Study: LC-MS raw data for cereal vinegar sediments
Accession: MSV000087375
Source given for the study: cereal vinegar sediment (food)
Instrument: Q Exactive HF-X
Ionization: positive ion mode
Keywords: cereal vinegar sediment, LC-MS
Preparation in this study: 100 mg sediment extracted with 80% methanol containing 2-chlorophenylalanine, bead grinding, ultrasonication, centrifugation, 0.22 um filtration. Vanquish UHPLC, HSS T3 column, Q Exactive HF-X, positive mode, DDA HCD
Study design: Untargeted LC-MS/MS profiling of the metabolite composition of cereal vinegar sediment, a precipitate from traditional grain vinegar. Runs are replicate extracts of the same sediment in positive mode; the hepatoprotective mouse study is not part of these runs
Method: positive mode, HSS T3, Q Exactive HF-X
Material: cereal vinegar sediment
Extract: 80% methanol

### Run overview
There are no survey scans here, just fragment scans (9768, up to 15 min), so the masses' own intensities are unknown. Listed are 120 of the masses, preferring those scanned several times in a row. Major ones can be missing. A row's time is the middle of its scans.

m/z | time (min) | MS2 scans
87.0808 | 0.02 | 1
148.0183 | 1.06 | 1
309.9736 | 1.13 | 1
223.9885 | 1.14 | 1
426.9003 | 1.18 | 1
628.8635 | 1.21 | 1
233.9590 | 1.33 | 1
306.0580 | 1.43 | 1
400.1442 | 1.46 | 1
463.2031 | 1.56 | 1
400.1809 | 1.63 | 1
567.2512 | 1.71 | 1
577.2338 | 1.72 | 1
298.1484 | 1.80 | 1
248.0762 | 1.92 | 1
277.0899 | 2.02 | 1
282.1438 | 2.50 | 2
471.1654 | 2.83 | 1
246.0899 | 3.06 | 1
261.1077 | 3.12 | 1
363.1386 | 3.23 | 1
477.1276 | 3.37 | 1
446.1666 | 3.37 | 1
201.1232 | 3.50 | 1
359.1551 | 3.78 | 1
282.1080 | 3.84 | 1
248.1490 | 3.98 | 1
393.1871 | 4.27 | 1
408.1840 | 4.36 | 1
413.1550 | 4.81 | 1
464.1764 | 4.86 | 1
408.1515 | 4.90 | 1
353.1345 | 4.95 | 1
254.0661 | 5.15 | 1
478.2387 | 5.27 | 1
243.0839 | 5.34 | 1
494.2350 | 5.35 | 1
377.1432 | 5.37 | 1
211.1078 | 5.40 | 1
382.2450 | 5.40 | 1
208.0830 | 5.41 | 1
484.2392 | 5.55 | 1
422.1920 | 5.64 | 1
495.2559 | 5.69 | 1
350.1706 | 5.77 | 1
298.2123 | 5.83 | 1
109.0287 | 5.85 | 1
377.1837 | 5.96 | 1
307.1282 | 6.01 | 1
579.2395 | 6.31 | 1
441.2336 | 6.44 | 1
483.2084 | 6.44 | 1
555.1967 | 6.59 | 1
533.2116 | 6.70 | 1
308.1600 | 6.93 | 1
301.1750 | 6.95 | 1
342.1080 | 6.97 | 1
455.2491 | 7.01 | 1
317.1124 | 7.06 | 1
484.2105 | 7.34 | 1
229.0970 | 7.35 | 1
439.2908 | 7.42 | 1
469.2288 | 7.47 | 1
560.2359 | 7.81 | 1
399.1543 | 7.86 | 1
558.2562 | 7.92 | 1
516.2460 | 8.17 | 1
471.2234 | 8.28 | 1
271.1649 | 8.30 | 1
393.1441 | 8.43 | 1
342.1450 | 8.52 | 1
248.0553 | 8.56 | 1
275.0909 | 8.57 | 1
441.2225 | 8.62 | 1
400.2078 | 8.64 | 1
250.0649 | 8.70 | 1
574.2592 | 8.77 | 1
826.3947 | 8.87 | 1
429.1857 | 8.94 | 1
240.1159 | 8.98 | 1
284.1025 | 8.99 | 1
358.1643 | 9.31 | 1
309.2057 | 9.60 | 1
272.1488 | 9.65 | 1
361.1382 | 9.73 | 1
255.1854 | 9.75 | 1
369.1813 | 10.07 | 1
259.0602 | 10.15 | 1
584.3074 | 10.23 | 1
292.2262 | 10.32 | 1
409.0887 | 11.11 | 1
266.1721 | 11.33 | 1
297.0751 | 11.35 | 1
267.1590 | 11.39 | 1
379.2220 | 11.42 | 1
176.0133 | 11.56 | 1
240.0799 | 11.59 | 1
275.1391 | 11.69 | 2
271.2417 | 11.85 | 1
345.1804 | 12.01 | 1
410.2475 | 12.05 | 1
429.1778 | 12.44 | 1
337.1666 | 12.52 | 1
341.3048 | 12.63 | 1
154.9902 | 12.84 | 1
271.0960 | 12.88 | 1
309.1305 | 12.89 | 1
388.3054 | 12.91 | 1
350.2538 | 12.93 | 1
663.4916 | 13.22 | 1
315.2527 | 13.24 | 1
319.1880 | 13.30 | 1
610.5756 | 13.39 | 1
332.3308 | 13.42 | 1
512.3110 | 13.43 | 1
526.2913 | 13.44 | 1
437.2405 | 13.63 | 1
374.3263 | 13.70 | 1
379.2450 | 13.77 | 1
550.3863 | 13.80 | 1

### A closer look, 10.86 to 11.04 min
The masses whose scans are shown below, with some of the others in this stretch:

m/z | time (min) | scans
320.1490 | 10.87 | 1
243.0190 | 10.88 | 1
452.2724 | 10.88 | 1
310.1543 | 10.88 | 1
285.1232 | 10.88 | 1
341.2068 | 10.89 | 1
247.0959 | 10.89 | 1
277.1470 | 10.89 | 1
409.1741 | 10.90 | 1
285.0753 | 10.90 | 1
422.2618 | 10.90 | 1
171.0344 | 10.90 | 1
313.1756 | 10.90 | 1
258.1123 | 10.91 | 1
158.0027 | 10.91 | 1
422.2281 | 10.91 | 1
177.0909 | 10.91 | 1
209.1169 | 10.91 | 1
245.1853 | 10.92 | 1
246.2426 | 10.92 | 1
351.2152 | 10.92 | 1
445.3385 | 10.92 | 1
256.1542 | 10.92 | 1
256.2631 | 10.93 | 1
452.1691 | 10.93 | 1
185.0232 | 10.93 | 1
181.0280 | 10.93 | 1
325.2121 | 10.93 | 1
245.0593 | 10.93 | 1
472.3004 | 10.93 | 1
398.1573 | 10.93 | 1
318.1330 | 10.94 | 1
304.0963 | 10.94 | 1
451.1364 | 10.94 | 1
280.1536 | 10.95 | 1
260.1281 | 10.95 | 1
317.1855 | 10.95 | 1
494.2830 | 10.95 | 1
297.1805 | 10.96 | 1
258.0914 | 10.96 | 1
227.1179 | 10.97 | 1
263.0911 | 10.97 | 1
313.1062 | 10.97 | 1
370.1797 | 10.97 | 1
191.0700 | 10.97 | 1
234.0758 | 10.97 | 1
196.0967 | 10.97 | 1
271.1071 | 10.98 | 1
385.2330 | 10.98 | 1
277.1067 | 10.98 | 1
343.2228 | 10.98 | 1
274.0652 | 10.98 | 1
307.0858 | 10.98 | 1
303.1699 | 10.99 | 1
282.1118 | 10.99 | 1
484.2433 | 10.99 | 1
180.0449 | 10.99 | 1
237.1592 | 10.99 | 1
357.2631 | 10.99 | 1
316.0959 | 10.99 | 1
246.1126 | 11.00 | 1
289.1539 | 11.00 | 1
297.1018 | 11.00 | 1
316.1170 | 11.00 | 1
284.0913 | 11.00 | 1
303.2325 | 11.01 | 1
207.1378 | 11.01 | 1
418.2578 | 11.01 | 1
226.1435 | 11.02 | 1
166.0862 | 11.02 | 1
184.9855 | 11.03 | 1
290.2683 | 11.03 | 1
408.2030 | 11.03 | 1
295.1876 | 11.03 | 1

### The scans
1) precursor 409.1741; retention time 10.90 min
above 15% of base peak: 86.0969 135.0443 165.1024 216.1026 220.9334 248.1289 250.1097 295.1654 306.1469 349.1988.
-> Best ion formula, uncertain: C23H25N2O5+. This scan alone may not settle the call.

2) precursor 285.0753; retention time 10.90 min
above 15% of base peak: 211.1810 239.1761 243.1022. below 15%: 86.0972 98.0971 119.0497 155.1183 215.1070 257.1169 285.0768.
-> Fragments with one fitting formula: 98.0971 C6H12N+, 86.0972 C5H12N+.

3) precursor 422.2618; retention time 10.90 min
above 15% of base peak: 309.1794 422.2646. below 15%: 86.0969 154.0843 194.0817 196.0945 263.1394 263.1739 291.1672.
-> Likely formula C20H37N3O5 ([M+Na]+, ion C20H37N3NaO5+).
Annotated peaks: 154.0843 = C6H13NNaO2+; 263.1739 = C13H24N2NaO2+ (loss of C7H13NO3); 309.1794 = C14H26N2NaO4+ (loss of C6H11NO); 422.2646 = C20H37N3NaO5+ (precursor)

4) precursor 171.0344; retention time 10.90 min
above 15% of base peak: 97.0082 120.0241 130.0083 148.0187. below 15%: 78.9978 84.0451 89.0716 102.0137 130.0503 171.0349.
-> Fragments with one fitting formula: 84.0451 C4H6NO+.

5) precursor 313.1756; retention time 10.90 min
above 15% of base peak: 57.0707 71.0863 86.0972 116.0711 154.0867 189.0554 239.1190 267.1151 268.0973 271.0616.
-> Fragments with one fitting formula: 154.0867 C8H12NO2+, 116.0711 C5H10NO2+, 86.0972 C5H12N+, 71.0863 C5H11+. Often a marker: 86.0972 (leucine or isoleucine immonium); isomers are possible. Ranked ion formulas (unconfirmed): C15H25N2O5+ 0.20.

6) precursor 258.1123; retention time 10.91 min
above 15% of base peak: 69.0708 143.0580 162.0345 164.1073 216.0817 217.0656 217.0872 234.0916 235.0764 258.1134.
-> Best ion formula, uncertain: C15H16NO3+.
Annotated peaks: 69.0708 = C5H9+ (loss of C10H7NO3); 258.1134 = C15H16NO3+ (precursor)

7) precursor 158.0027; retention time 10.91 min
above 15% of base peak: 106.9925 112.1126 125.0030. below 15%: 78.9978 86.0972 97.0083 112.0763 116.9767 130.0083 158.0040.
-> No confident match or formula.

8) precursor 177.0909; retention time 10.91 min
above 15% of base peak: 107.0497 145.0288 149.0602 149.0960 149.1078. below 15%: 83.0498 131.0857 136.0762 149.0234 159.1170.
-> Best ion formula, uncertain: C11H13O2+.

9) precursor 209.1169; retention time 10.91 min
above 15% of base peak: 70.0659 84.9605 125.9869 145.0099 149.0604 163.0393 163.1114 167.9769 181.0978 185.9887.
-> Precursor loses CH2O2 to 163.1114. Fragments with one fitting formula: 70.0659 C4H8N+. Often a marker: 70.0659 (proline immonium); isomers are possible.

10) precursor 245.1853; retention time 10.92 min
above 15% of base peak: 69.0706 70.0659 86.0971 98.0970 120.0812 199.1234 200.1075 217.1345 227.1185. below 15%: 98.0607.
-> Likely formula C12H24N2O3 ([M+H]+, ion C12H25N2O3+). Likely class: Carboxylic acids and derivatives.
Annotated peaks: 69.0706 = C5H9+ (loss of C7H16N2O3); 70.0659 = C4H8N+ (loss of C8H17NO3); 86.0971 = C5H12N+ (loss of C7H13NO3); 98.0607 = C5H8NO+ (loss of C7H17NO2); 98.0970 = C6H12N+ (loss of C6H13NO3); 120.0812 = C8H10N+

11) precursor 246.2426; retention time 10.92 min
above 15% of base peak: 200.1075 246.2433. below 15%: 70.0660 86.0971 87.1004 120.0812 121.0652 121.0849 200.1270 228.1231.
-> Best ion formula, uncertain: C14H32NO2+.

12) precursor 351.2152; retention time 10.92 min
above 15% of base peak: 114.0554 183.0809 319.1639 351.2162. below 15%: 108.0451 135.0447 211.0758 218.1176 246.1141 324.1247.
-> Fragments with one fitting formula: 114.0554 C5H8NO2+, 108.0451 C6H6NO+.

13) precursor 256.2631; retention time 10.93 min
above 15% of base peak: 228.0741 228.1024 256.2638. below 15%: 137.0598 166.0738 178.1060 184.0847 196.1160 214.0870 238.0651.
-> Unknown.

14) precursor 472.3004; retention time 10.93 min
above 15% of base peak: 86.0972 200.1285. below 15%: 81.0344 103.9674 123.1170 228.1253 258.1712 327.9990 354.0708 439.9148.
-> Likely formula C23H41N3O7 ([M+H]+, ion C23H42N3O7+).
Annotated peaks: 81.0344 = C5H5O+; 86.0972 = C5H12N+; 123.1170 = C9H15+; 200.1285 = C10H18NO3+; 258.1712 = C13H24NO4+

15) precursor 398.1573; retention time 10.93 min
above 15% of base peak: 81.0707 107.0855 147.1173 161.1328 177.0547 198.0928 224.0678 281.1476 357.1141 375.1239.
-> Fragments with one fitting formula: 161.1328 C12H17+, 147.1173 C11H15+, 107.0855 C8H11+, 81.0707 C6H9+.

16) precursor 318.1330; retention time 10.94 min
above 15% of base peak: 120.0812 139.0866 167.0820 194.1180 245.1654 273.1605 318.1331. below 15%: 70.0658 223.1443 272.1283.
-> The ion is C17H20NO5+. Another ion of the same compound would help confirm this. Much of the strong signal is not assigned to this ion.

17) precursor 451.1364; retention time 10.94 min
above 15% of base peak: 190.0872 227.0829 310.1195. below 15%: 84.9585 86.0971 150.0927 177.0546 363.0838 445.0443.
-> Precursor loses C2H8NO4P to 310.1195. Fragments with one fitting formula: 86.0971 C5H12N+.

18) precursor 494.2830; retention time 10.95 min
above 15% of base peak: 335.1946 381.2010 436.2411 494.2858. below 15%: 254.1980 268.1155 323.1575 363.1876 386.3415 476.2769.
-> Comes out with scan 14, and the two masses fit one molecule, C23H41N3O7, as [M+H]+ there and [M+Na]+ here. The ion is then C23H41N3NaO7+.
Annotated peaks: 268.1155 = C8H18N3O7+; 335.1946 = C16H28N2NaO4+ (loss of C7H13NO3); 381.2010 = C17H30N2NaO6+ (loss of C6H11NO); 494.2858 = C23H41N3NaO7+ (precursor)

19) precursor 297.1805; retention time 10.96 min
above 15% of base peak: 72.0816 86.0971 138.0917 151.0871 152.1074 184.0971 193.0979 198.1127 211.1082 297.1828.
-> Best ion formula, uncertain: C15H25N2O4+.
Annotated peaks: 72.0816 = C4H10N+; 86.0971 = C5H12N+; 138.0917 = C8H12NO+ (loss of C7H13NO3); 151.0871 = C8H11N2O+ (loss of C7H14O3); 152.1074 = C9H14NO+ (loss of C6H11NO3); 184.0971 = C9H14NO3+ (loss of C6H11NO); 193.0979 = C10H13N2O2+ (loss of C5H12O2); 198.1127 = C10H16NO3+ (loss of C5H9NO); 211.1082 = C10H15N2O3+ (loss of C5H10O); 297.1828 = C15H25N2O4+ (precursor)

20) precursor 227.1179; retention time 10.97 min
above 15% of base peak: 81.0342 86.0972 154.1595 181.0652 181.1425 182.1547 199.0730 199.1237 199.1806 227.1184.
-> Best ion formula, uncertain: C14H15N2O+.

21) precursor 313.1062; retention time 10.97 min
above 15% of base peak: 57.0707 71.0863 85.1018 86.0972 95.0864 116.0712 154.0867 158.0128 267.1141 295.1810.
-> Fragments with one fitting formula: 154.0867 C8H12NO2+, 116.0712 C5H10NO2+, 95.0864 C7H11+, 86.0972 C5H12N+, 85.1018 C6H13+, 71.0863 C5H11+. Often a marker: 86.0972 (leucine or isoleucine immonium); isomers are possible.

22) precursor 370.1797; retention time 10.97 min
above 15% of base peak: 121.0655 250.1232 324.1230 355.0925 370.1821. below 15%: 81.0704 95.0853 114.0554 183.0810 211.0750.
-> Ranked ion formulas (unconfirmed): C25H24NO2+ 0.71. Assuming C25H24NO2+: peaks explained: 250.1232 C17H16NO+, 183.0810 C13H11O+, 121.0655 C8H9O+, 114.0554 C5H8NO2+, 95.0853 C7H11+, 81.0704 C6H9+.

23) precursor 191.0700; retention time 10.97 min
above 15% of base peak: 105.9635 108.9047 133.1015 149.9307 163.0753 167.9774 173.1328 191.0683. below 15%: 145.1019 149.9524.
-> Precursor loses CO to 163.0753.

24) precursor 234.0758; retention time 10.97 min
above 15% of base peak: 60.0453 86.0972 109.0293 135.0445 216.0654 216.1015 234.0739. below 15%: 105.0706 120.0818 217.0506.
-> Precursor loses NH3 to 217.0506, H2O to 216.0654. Fragments with one fitting formula: 120.0818 C8H10N+, 109.0293 C6H5O2+, 105.0706 C8H9+.

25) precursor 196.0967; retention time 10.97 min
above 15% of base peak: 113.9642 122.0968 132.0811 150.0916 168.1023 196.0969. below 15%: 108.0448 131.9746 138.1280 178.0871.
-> Tentatively 2-(2-formylpyrrol-1-yl)-3-methylbutanoic acid, CC(C)C(C(=O)O)n1cccc1C=O (C10H13NO3, [M+H]+).
Annotated peaks: 122.0968 = C8H12N+ (loss of C2H2O3); 132.0811 = C9H10N+ (loss of CH2O2 + H2O); 150.0916 = C9H12NO+ (loss of CH2O2); 168.1023 = C9H14NO2+ (loss of CO); 178.0871 = C10H12NO2+ (loss of H2O); 196.0969 = C10H14NO3+ (precursor)
Candidates for C10H13NO3 [M+H]+, with the chance of each: 2-(2-formylpyrrol-1-yl)-3-methylbutanoic acid, CC(C)C(C(=O)O)n1cccc1C=O 0.53; 5-formyl-4-(2-methylpropyl)-1H-pyrrole-3-carboxylic acid, CC(C)Cc1c(C(=O)O)c[nH]c1C=O 0.04; 3-tert-butyl-4-formyl-1H-pyrrole-2-carboxylic acid, CC(C)(C)c1c(C=O)c[nH]c1C(=O)O 0.03; not listed 0.40

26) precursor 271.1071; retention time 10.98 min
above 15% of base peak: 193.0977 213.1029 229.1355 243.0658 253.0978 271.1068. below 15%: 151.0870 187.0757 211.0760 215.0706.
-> Likely calcium adduct ion: CaC9H19N4O3+.

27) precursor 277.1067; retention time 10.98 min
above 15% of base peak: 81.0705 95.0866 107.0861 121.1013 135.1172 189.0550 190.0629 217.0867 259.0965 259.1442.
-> Level 4: C15H16O5 | [M+H]+.
Annotated peaks: 81.0705 = C6H9+ (loss of C9H8O5); 95.0866 = C7H11+ (loss of C8H6O5); 107.0861 = C8H11+ (loss of C7H6O5); 121.1013 = C9H13+ (loss of C6H4O5); 189.0550 = C11H9O3+ (loss of C4H8O2); 190.0629 = C11H10O3+•; 217.0867 = C13H13O3+ (loss of C2H4O2)

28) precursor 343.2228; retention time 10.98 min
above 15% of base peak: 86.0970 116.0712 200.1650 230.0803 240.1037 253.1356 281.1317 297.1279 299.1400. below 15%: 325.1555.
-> Likely formula C17H30N2O5 ([M+H]+, ion C17H31N2O5+).

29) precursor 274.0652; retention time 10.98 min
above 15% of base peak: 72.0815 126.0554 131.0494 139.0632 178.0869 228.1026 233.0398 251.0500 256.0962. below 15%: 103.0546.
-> Fragments with one fitting formula: 103.0546 C8H7+, 72.0815 C4H10N+.

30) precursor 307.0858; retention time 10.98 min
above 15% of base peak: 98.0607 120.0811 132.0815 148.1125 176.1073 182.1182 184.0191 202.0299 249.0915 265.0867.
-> Fragments with one fitting formula: 148.1125 C10H14N+, 132.0815 C9H10N+, 120.0811 C8H10N+, 98.0607 C5H8NO+. Often a marker: 120.0811 (phenylalanine immonium); isomers are possible.

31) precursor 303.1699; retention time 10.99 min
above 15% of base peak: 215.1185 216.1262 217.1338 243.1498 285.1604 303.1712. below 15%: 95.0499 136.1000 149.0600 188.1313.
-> Best ion formula, uncertain: C17H23N2O3+.
Annotated peaks: 95.0499 = C6H7O+; 149.0600 = C9H9O2+ (loss of C8H14N2O); 215.1185 = C13H15N2O+ (loss of C4H8O2); 216.1262 = C13H16N2O+•; 217.1338 = C13H17N2O+ (loss of C4H6O2); 243.1498 = C15H19N2O+ (loss of C2H4O2); 285.1604 = C17H21N2O2+ (loss of H2O); 303.1712 = C17H23N2O3+ (precursor)

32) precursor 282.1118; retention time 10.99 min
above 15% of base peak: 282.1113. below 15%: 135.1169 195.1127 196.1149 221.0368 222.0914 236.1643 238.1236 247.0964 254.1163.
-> Precursor loses CO2 to 238.1236, C2H4O2 to 222.0914. Fragments with one fitting formula: 135.1169 C10H15+.

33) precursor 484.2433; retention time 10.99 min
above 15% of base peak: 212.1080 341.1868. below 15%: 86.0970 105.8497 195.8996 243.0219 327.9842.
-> Fragments with one fitting formula: 86.0970 C5H12N+. Ranked ion formulas (unconfirmed): C22H40NNaO7P+ 0.29.

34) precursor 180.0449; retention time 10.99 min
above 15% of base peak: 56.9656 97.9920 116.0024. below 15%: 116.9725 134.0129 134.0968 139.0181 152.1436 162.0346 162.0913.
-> Likely calcium adduct ion: CaC6H10N3O+.

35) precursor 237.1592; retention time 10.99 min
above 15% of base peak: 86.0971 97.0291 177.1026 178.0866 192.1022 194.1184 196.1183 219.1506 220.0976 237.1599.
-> Best ion formula, uncertain: C13H21N2O2+.
Annotated peaks: 86.0971 = C5H12N+ (loss of C8H9NO2); 97.0291 = C5H5O2+ (loss of C8H16N2); 177.1026 = C10H13N2O+ (loss of C3H8O); 178.0866 = C10H12NO2+ (loss of C3H9N); 192.1022 = C11H14NO2+ (loss of C2H7N); 194.1184 = C11H16NO2+ (loss of C2H5N); 219.1506 = C13H19N2O+ (loss of H2O); 237.1599 = C13H21N2O2+ (precursor)

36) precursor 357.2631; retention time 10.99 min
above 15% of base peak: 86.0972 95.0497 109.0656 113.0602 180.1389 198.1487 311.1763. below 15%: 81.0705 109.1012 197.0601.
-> Fragments with one fitting formula: 113.0602 C6H9O2+, 109.1012 C8H13+, 109.0656 C7H9O+, 95.0497 C6H7O+, 86.0972 C5H12N+, 81.0705 C6H9+. Often a marker: 86.0972 (leucine or isoleucine immonium); isomers are possible.

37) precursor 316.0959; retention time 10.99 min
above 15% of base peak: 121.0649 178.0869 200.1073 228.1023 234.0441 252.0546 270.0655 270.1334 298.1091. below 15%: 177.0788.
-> Likely metal adduct ion.

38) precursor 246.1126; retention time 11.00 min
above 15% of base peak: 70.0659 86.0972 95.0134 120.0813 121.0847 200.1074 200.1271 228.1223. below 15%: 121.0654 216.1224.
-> Best ion formula, uncertain: C14H16NO3+. Another ion of the same compound would help confirm this.

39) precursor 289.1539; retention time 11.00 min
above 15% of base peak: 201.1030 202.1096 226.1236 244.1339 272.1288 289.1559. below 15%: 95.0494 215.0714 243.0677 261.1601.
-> Best ion formula, uncertain: C16H21N2O3+.
Annotated peaks: 95.0494 = C6H7O+ (loss of C10H14N2O2); 201.1030 = C12H13N2O+ (loss of C4H8O2); 215.0714 = C13H11O3+ (loss of C3H10N2); 226.1236 = C15H16NO+ (loss of CH5NO2); 244.1339 = C15H18NO2+ (loss of CH3NO); 261.1601 = C15H21N2O2+ (loss of CO); 272.1288 = C16H18NO3+ (loss of NH3); 289.1559 = C16H21N2O3+ (precursor)

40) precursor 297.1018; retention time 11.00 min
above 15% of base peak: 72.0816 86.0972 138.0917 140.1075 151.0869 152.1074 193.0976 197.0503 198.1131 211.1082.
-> Fragments with one fitting formula: 152.1074 C9H14NO+, 151.0869 C8H11N2O+, 140.1075 C8H14NO+, 138.0917 C8H12NO+, 86.0972 C5H12N+, 72.0816 C4H10N+. Often a marker: 86.0972 (leucine or isoleucine immonium); isomers are possible. Ranked ion formulas (unconfirmed): C12H17N4O3S+ 0.17.

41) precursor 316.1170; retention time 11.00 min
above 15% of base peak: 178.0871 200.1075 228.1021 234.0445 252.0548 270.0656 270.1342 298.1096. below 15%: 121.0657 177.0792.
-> Likely calcium adduct ion: CaC11H22N3O5+.

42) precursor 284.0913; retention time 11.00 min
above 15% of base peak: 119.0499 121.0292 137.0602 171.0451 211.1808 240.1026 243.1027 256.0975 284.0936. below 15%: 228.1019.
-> Best ion formula, uncertain: C16H14NO4+.
Annotated peaks: 119.0499 = C8H7O+ (loss of C8H7NO3); 121.0292 = C7H5O2+ (loss of C9H9NO2); 137.0602 = C8H9O2+ (loss of C8H5NO2); 171.0451 = C11H7O2+ (loss of C5H7NO2); 228.1019 = C14H14NO2+ (loss of C2O2); 240.1026 = C15H14NO2+ (loss of CO2); 256.0975 = C15H14NO3+ (loss of CO); 284.0936 = C16H14NO4+ (precursor)

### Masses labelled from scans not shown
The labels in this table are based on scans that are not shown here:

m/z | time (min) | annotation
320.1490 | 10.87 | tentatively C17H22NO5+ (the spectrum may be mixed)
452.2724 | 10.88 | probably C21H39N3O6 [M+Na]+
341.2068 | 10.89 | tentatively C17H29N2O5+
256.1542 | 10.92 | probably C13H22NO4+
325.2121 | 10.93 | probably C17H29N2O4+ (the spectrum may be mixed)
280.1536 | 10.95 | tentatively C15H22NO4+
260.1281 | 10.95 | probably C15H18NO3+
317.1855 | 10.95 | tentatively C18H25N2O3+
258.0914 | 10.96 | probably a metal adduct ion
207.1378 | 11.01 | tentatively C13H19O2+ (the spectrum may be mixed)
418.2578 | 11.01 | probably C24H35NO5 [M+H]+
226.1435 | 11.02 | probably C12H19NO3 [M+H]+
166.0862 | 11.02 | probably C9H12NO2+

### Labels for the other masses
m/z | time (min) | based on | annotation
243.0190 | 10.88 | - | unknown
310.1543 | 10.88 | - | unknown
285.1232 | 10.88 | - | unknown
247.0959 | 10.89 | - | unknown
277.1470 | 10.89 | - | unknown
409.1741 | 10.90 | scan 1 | tentatively C23H25N2O5+
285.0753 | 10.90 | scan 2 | unknown
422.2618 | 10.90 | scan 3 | probably C20H37N3O5 [M+Na]+
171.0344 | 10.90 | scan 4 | unknown
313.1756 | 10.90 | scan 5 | unknown
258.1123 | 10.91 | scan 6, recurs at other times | tentatively C15H16NO3+ (perhaps background, or a peak's tail)
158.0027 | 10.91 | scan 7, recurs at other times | unknown (perhaps background, or a peak's tail)
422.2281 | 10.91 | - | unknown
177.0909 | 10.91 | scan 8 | tentatively C11H13O2+
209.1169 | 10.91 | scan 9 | unknown
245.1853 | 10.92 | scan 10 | probably C12H24N2O3 [M+H]+
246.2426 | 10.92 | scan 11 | tentatively C14H32NO2+
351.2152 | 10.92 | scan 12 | unknown
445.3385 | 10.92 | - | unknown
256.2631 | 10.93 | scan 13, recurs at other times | unknown (perhaps background, or a peak's tail)
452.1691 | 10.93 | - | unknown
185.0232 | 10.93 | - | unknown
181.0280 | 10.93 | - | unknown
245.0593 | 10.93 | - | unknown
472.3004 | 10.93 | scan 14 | probably C23H41N3O7 [M+H]+
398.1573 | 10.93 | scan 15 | unknown
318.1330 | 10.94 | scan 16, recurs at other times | probably C17H20NO5+ (the spectrum may be mixed) (perhaps background, or a peak's tail)
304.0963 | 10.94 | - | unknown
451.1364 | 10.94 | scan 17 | unknown
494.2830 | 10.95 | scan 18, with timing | probably [M+Na]+ of the molecule that gives 472.3004 (C23H41N3O7)
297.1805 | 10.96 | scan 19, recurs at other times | tentatively C15H25N2O4+ (perhaps background, or a peak's tail)
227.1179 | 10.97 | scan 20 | tentatively C14H15N2O+
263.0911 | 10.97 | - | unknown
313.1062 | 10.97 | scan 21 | unknown
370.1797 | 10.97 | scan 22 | unknown
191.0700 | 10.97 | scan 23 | unknown
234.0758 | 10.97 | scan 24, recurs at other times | unknown (perhaps background, or a peak's tail)
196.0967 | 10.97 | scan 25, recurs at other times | tentatively 2-(2-formylpyrrol-1-yl)-3-methylbutanoic acid, C10H13NO3 [M+H]+ (perhaps background, or a peak's tail)
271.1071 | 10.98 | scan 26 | probably a calcium adduct ion
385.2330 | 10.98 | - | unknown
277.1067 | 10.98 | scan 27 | probably C15H16O5 [M+H]+
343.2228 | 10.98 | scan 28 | probably C17H30N2O5 [M+H]+
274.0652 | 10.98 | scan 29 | unknown
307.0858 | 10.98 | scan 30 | unknown
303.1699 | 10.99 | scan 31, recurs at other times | tentatively C17H23N2O3+ (perhaps background, or a peak's tail)
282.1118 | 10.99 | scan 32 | unknown
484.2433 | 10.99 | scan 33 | unknown
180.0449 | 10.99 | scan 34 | probably a calcium adduct ion
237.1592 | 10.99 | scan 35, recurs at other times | tentatively C13H21N2O2+ (perhaps background, or a peak's tail)
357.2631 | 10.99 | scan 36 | unknown
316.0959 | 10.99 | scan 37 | probably a metal adduct ion
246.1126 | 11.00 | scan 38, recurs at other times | tentatively C14H16NO3+ (perhaps background, or a peak's tail)
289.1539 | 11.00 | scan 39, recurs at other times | tentatively C16H21N2O3+ (perhaps background, or a peak's tail)
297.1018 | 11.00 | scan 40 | unknown
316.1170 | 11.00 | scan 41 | probably a calcium adduct ion
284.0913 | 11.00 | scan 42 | tentatively C16H14NO4+
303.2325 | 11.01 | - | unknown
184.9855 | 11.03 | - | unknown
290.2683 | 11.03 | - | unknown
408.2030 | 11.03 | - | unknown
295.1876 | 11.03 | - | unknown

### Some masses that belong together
- At 10.93 min, 2 masses probably come from one molecule, C23H41N3O7: 472.3004 [M+H]+ and 494.2830 [M+Na]+.